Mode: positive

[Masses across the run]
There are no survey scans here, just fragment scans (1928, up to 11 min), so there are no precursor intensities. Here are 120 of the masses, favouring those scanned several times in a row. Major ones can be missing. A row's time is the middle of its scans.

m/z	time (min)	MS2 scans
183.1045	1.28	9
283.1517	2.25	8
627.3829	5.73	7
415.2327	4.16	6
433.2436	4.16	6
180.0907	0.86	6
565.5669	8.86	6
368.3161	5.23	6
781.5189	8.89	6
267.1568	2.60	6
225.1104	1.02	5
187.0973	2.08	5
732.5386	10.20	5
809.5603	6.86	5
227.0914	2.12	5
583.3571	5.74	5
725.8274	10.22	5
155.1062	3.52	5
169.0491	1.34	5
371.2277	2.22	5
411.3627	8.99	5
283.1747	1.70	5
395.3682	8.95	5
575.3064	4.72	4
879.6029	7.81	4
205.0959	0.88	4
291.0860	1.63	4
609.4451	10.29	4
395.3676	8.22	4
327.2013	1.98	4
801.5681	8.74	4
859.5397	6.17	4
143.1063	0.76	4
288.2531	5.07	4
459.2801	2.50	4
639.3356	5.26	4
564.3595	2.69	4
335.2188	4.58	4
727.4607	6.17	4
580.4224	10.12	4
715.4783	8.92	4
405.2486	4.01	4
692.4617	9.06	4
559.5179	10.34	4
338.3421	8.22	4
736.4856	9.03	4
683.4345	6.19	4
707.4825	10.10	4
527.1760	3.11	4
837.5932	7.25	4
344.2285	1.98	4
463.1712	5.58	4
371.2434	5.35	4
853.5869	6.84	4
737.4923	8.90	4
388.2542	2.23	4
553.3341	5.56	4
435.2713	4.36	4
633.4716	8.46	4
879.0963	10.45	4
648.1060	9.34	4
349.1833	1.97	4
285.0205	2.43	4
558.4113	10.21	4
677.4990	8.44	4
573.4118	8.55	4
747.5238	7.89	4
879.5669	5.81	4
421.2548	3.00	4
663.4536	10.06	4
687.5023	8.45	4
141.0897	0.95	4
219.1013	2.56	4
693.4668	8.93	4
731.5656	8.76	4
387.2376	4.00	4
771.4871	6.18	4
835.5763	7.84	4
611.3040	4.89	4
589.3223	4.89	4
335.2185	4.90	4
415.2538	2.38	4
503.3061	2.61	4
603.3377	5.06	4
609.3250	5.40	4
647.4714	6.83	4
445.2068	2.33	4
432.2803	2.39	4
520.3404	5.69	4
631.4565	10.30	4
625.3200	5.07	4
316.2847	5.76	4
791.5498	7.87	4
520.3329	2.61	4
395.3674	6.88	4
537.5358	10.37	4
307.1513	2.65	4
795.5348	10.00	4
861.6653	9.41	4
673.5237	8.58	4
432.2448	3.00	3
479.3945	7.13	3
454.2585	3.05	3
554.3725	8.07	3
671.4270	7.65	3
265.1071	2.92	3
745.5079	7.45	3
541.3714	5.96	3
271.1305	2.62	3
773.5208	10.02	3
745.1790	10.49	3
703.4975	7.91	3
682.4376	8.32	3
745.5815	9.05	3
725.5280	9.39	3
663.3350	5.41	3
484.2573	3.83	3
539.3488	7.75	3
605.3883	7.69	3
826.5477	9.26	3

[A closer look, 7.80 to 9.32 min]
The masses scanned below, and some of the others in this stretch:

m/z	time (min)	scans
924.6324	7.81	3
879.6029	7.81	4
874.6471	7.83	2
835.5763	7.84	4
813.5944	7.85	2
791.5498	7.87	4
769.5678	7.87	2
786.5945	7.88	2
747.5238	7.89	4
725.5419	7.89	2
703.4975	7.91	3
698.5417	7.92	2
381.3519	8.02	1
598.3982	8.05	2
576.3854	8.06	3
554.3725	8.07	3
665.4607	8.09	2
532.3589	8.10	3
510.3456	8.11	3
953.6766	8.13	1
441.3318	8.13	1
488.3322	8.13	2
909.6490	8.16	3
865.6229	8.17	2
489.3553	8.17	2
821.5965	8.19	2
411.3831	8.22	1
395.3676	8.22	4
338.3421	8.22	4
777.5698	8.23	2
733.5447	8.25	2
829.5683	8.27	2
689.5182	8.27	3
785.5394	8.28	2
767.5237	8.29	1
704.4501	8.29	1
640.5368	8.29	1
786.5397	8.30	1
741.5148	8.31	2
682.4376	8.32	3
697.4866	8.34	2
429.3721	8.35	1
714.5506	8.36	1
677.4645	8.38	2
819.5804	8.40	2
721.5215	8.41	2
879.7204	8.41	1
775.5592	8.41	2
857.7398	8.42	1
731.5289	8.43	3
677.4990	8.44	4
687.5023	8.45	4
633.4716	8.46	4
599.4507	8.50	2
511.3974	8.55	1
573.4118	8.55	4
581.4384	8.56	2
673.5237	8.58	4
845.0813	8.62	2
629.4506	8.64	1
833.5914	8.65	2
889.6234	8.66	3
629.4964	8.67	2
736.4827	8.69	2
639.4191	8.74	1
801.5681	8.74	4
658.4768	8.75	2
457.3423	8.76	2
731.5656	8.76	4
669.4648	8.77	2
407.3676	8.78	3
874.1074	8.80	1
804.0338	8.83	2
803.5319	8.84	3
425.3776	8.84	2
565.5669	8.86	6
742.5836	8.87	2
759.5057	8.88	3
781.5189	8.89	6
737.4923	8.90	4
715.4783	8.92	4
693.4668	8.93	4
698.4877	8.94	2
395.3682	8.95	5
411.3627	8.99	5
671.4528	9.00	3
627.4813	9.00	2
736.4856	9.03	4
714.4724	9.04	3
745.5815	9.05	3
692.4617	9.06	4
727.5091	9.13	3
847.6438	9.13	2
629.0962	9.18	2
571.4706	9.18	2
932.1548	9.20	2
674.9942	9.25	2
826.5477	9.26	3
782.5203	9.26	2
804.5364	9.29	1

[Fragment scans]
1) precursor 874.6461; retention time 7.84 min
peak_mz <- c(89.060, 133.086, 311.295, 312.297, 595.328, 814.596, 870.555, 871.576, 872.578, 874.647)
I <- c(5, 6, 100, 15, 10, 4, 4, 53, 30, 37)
Best ion formula, uncertain: C44H92NO15+.

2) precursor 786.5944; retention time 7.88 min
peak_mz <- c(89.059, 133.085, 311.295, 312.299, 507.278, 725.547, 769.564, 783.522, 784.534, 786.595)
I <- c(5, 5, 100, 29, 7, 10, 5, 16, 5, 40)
Best ion formula, uncertain: C40H84NO13+. Another ion of the same compound would help confirm this.
Assigned peaks: 89.059 C4H9O2+; 133.085 C6H13O3+; 311.295 C20H39O2+; 769.564 C40H81O13+ loss of NH3; 786.595 C40H84NO13+ precursor

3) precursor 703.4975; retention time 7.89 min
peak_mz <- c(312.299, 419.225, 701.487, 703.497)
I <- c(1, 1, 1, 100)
Composition C36H72NaO11+; not identified further. This scan alone may not settle the call.

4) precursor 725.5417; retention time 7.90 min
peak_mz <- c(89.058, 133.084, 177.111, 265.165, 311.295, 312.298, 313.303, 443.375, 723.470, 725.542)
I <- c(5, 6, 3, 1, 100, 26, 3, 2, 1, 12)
[M+H]+ of C38H76O12; a weak lead is CCCCCCCCCCCCCCCCCC(=O)OCCOCCOCCOCCOCCOCCOCCOCCOCCOCCO or something close to it.
Assigned peaks: 311.295 C20H39O2+; 725.542 C38H77O12+ precursor

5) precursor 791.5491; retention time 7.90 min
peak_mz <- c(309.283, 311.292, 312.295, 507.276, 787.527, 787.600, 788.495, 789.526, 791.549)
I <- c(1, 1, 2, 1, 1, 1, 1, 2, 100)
Composition C40H80NaO13+; not identified further. Another ion of the same compound would help confirm this.

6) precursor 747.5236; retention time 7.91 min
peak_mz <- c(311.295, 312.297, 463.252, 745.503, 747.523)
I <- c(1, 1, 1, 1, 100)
Elutes with scan 4, and the two masses fit one molecule, C38H76O12, as [M+H]+ there and [M+Na]+ here. [M+Na]+ of C38H76O12; a weak lead is CCCCCCCCCCCCCCCCCC(=O)OCCOCCOCCOCCOCCOCCOCCOCCOCCOCCO or something close to it.
Assigned peaks: 311.295 C20H39O2+; 463.252 C20H40NaO10+; 747.523 C38H76NaO12+ precursor

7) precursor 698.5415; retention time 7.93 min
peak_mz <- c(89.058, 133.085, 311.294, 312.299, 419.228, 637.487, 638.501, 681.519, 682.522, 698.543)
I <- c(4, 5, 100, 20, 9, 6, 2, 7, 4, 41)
[M+NH4]+ of C36H72O11; probably CCCCCCCCCCCCCCCCCC(=O)OCCOCCOCCOCCOCCOCCOCCOCCOCCO or a near isomer.
Assigned peaks: 133.085 C6H13O3+; 311.294 C20H39O2+; 637.487 C34H69O10+ loss of C2H7NO; 698.543 C36H76NO11+ precursor

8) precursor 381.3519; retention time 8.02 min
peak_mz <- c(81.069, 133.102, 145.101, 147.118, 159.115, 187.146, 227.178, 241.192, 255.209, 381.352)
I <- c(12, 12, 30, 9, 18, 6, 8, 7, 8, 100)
Best ion formula, uncertain: C28H45+. This scan alone may not settle the call.

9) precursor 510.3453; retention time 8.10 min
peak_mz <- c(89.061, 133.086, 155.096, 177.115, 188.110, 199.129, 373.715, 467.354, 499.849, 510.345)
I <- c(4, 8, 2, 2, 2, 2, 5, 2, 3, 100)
Best ion formula, uncertain: C25H54NO5P2+. This scan alone may not settle the call.

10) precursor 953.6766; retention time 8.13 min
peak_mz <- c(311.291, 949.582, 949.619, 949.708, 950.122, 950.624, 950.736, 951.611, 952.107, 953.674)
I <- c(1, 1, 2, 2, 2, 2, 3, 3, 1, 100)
Best ion formula, uncertain: C48H98NaO16+. Another ion of the same compound would help confirm this.

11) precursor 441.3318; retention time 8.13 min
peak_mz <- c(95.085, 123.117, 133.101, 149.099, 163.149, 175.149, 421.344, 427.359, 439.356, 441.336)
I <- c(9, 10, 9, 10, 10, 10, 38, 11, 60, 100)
Small ions: 163.149 C12H19+, 133.101 C10H13+, 123.117 C9H15+, 95.085 C7H11+.

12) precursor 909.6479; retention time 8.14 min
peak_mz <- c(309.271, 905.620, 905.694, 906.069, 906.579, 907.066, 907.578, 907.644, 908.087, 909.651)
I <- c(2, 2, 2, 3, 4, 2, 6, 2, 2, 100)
Best ion formula, uncertain: C46H94NaO15+. Another ion of the same compound would help confirm this.

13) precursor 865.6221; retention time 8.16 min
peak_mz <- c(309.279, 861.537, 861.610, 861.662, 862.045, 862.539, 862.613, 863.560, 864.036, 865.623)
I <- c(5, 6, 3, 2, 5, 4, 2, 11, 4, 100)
Best ion formula, uncertain: C44H90NaO14+. Another ion of the same compound would help confirm this.

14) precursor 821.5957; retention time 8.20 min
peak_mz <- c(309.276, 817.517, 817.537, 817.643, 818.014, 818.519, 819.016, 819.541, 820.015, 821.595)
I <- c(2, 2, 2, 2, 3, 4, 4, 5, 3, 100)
Best ion formula, uncertain: C42H86NaO13+. Another ion of the same compound would help confirm this.

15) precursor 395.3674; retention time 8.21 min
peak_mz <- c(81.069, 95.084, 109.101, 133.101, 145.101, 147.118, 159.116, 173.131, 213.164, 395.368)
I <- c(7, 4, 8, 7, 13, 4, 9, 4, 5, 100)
Best ion formula, uncertain: C29H47+.
Candidates, with the chance of each: Ikshusterol, CCC(CCC(C)C1CCC2C3C(O)C=C4CC(O)CCC4(C)C3CCC12C)C(C)C as [M+H-2H2O]+ (19%); Stigmast-4-ene-3,6-diol, CCC(CCC(C)C1CCC2C3CC(O)C4=CC(O)CCC4(C)C3CCC12C)C(C)C as [M+H-2H2O]+ (4%); CCC(CCC(C)C1CCC2C3C=CC4=CC=CCC4(C)C3CCC12C)C(C)C as [M+H]+ (4%); none of these (73%)
Assigned peaks: 109.101 C8H13+; 133.101 C10H13+; 145.101 C11H13+; 159.116 C12H15+; 213.164 C16H21+; 395.368 C29H47+ precursor

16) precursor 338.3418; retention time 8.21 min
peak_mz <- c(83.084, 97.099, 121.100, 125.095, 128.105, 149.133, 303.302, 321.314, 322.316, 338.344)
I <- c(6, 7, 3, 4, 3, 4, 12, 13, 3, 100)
Losses from the precursor: NH3 to 321.314.

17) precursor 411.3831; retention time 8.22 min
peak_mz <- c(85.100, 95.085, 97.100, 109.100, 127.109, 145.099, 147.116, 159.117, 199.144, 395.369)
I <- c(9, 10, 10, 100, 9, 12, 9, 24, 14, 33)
Composition C26H51O3+; not identified further. This scan alone may not settle the call.
Candidates for C26H50O3 [M+H]+, with the chance of each: 4-(oxolan-2-yl)butan-2-yl octadecanoate, CCCCCCCCCCCCCCCCCC(=O)OC(C)CCC1CCCO1 (11%); 6-(oxiran-2-yl)hexyl octadecanoate, CCCCCCCCCCCCCCCCCC(=O)OCCCCCCC1CO1 (8%); octyl (Z,12R)-12-hydroxyoctadec-9-enoate, CCCCCCCCOC(=O)CCCCCCCC=CCC(O)CCCCCC (4%); none of these (77%)
Assigned peaks: 85.100 C6H13+; 95.085 C7H11+; 109.100 C8H13+; 147.116 C11H15+; 159.117 C12H15+

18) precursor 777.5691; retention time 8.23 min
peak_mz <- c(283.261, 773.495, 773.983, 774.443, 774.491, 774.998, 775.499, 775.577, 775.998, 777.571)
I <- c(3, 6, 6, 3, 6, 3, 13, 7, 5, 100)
Composition C40H82NaO12+; not identified further. Another ion of the same compound would help confirm this.

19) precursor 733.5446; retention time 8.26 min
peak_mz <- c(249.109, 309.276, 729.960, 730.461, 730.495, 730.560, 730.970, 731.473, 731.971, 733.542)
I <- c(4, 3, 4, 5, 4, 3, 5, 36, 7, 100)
Best ion formula, uncertain: C38H78NaO11+. Another ion of the same compound would help confirm this.

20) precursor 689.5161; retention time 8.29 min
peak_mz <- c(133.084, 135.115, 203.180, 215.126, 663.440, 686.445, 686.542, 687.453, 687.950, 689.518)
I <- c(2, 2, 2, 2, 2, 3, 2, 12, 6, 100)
Composition C36H74NaO10+; not identified further. Another ion of the same compound would help confirm this.

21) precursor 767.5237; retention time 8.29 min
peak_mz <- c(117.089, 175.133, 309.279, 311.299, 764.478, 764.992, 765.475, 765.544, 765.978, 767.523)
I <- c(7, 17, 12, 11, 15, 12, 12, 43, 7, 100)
Not annotated.

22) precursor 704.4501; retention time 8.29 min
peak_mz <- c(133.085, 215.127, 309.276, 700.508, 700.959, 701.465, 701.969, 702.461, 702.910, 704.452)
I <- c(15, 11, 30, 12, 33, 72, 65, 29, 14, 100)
No annotation.

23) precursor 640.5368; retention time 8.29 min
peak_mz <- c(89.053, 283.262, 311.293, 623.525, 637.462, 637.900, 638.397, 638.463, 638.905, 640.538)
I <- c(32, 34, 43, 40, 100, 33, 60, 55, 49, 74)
Best ion formula, uncertain: C34H74NO9+. This scan alone may not settle the call. Some main peaks are unassigned, so the spectrum may be mixed.

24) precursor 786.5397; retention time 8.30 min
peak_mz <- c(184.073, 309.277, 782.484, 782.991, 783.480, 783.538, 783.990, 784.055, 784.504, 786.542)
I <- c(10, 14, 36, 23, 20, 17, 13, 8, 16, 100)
Best ion formula, uncertain: C46H77NO7P+. This scan alone may not settle the call.

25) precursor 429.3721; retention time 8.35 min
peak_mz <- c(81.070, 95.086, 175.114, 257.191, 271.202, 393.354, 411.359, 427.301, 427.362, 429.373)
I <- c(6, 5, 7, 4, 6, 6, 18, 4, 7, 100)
Composition C29H49O2+; not identified further.

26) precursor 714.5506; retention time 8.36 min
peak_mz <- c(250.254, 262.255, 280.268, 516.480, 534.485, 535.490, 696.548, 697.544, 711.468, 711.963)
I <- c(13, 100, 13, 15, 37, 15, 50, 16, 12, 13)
Composition C40H76NO9+; not identified further.

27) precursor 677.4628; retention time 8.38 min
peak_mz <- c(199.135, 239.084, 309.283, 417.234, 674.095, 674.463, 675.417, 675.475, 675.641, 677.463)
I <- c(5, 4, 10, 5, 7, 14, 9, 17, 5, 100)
Not annotated.

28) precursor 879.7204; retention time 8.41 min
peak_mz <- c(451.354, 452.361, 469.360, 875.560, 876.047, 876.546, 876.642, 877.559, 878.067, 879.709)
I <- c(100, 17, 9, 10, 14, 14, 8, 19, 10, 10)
Best ion formula, uncertain: C58H96NaO4+. This scan alone may not settle the call.
Assigned peaks: 452.361 C29H49NaO2+•; 879.709 C58H96NaO4+ precursor

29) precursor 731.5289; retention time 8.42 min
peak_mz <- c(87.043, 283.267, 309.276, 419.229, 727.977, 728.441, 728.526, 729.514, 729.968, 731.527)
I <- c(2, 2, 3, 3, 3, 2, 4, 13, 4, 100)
Small ions: 87.043 C4H7O2+.

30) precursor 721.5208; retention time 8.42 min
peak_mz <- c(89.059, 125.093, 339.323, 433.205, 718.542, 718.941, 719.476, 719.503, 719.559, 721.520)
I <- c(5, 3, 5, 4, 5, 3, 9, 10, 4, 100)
Small ions: 89.059 C4H9O2+.

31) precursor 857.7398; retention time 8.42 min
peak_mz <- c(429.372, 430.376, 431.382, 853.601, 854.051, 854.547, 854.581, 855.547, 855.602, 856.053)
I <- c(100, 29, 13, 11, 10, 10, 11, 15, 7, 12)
Best ion formula, uncertain: C58H97O4+. This scan alone may not settle the call.

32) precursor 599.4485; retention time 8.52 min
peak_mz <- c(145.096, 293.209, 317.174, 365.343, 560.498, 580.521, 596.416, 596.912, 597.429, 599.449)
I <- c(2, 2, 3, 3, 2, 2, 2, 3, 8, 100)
Small ions: 145.096 C6H13N2O2+.

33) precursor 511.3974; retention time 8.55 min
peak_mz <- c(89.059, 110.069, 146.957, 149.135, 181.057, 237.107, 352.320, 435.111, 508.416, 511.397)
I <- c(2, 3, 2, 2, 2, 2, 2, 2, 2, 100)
Composition C28H56NaO6+; not identified further. Another ion of the same compound would help confirm this.

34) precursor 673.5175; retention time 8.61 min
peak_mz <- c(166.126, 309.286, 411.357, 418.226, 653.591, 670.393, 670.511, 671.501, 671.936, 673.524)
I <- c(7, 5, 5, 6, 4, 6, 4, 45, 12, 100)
No annotation.

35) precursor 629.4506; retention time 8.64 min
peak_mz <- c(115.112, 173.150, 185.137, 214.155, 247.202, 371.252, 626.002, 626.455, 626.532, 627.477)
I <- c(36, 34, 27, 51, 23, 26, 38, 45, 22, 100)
Small ions: 115.112 C7H15O+.

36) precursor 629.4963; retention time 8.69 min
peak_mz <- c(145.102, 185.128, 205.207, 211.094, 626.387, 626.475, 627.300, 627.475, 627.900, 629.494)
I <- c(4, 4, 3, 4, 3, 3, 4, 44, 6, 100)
Unknown.

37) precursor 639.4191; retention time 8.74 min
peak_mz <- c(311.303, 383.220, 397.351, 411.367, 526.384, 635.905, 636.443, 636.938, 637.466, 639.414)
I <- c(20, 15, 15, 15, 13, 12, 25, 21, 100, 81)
No confident match or formula.

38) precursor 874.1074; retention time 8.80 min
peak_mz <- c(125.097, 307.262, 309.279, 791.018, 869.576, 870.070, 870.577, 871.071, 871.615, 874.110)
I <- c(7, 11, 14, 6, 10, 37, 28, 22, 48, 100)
Small ions: 125.097 C8H13O+.

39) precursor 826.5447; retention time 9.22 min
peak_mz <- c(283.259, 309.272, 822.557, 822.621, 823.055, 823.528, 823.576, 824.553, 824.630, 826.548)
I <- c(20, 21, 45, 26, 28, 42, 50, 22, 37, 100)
Unassigned.

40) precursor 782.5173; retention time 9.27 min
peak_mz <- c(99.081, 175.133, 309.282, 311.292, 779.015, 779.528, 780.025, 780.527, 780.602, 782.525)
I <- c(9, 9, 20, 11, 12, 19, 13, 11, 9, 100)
Small ions: 99.081 C6H11O+.

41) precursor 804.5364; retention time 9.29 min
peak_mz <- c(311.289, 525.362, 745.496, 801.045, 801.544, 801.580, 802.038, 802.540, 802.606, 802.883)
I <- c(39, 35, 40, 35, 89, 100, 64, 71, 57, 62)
No annotation.

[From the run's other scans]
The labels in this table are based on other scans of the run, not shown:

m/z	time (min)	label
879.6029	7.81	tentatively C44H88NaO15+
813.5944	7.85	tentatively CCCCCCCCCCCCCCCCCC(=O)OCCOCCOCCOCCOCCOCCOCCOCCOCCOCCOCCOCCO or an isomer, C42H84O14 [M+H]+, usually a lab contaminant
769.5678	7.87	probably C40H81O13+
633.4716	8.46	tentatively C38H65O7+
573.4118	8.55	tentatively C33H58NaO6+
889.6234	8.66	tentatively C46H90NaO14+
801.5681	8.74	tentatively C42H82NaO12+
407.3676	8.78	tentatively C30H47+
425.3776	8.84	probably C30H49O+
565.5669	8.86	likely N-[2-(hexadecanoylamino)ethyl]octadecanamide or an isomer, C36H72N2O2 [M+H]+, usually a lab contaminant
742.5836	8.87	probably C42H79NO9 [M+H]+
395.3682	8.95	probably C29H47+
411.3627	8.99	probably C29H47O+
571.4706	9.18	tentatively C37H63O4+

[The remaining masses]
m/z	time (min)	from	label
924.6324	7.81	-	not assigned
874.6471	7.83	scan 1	tentatively C44H92NO15+
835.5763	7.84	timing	probably [M+Na]+ of the molecule that gives 813.5944 (C42H84O14), usually a lab contaminant
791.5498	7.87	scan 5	probably C40H80NaO13+
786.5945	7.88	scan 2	tentatively C40H84NO13+
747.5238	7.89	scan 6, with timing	probably [M+Na]+ of the molecule that gives 725.5419 (C38H76O12), usually a lab contaminant
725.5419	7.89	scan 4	tentatively CCCCCCCCCCCCCCCCCC(=O)OCCOCCOCCOCCOCCOCCOCCOCCOCCOCCO or an isomer, C38H76O12 [M+H]+, usually a lab contaminant
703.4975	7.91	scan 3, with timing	probably [M+Na]+ of the molecule that gives 698.5417 (C36H72O11), usually a lab contaminant
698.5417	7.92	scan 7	likely CCCCCCCCCCCCCCCCCC(=O)OCCOCCOCCOCCOCCOCCOCCOCCOCCO or an isomer, C36H72O11 [M+NH4]+, usually a lab contaminant
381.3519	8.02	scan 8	tentatively C28H45+
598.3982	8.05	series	likely an ethoxylated polymer, one of a series with steps of C2H4O
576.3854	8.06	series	likely an ethoxylated polymer, one of a series with steps of C2H4O
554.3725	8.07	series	likely an ethoxylated polymer, one of a series with steps of C2H4O
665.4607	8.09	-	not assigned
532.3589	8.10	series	likely an ethoxylated polymer, one of a series with steps of C2H4O
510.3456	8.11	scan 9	tentatively C25H54NO5P2+, in a PEG-type series, so probably a contaminant
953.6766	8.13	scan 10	tentatively C48H98NaO16+
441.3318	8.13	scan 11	not assigned
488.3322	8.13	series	likely an ethoxylated polymer, one of a series with steps of C2H4O
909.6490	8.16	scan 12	tentatively C46H94NaO15+
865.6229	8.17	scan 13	tentatively C44H90NaO14+
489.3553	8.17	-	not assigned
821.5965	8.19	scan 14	tentatively C42H86NaO13+
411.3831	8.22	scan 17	probably C26H51O3+
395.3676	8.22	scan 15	tentatively C29H47+
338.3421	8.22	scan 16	not assigned
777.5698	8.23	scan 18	probably C40H82NaO12+
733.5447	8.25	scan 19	tentatively C38H78NaO11+
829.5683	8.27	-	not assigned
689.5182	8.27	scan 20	probably C36H74NaO10+
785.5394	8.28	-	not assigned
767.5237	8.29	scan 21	not assigned
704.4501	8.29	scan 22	not assigned
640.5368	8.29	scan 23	tentatively C34H74NO9+ (the spectrum may be mixed)
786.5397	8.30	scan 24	tentatively C46H77NO7P+
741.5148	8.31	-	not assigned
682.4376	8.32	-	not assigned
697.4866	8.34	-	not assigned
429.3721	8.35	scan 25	probably C29H49O2+
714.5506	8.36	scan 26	probably C40H76NO9+
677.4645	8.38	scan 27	not assigned
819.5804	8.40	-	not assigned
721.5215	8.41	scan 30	not assigned
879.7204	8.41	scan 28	tentatively C58H96NaO4+
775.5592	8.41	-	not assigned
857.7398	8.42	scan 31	tentatively C58H97O4+
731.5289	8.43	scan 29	not assigned
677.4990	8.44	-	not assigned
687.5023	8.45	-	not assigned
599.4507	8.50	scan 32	not assigned
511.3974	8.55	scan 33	probably C28H56NaO6+
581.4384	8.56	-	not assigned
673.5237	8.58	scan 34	not assigned
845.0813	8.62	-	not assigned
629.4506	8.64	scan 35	not assigned
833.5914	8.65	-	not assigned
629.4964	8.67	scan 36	not assigned
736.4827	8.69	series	likely an ethoxylated polymer, one of a series with steps of C2H4O
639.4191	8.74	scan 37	not assigned
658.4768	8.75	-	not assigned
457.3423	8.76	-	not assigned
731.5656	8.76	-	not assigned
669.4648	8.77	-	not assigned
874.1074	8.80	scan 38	not assigned
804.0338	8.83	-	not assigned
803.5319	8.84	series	likely an ethoxylated polymer, one of a series with steps of C2H4O
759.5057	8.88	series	likely an ethoxylated polymer, one of a series with steps of C2H4O
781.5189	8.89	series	likely an ethoxylated polymer, one of a series with steps of C2H4O
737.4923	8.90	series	likely an ethoxylated polymer, one of a series with steps of C2H4O
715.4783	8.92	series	likely an ethoxylated polymer, one of a series with steps of C2H4O
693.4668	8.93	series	likely an ethoxylated polymer, one of a series with steps of C2H4O
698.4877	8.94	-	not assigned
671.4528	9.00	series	likely an ethoxylated polymer, one of a series with steps of C2H4O
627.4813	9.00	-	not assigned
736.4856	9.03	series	likely an ethoxylated polymer, one of a series with steps of C2H4O
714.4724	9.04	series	likely an ethoxylated polymer, one of a series with steps of C2H4O
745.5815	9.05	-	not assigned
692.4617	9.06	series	likely an ethoxylated polymer, one of a series with steps of C2H4O
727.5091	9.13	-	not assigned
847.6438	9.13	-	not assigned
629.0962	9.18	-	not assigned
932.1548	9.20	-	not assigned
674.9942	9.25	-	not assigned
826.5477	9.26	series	likely an ethoxylated polymer, one of a series with steps of C2H4O
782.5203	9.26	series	likely an ethoxylated polymer, one of a series with steps of C2H4O
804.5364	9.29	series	likely an ethoxylated polymer, one of a series with steps of C2H4O

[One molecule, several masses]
- At 7.85 min, 2 masses probably come from one molecule, tentatively CCCCCCCCCCCCCCCCCC(=O)OCCOCCOCCOCCOCCOCCOCCOCCOCCOCCOCCOCCO or an isomer (C42H84O14), usually a lab contaminant: 813.5944 [M+H]+ and 835.5763 [M+Na]+.
- At 7.89 min, 2 masses probably come from one molecule, tentatively CCCCCCCCCCCCCCCCCC(=O)OCCOCCOCCOCCOCCOCCOCCOCCOCCOCCO or an isomer (C38H76O12), usually a lab contaminant: 725.5419 [M+H]+ and 747.5238 [M+Na]+.
- At 7.92 min, 2 masses probably come from one molecule, likely CCCCCCCCCCCCCCCCCC(=O)OCCOCCOCCOCCOCCOCCOCCOCCOCCO or an isomer (C36H72O11), usually a lab contaminant: 698.5417 [M+NH4]+ and 703.4975 [M+Na]+.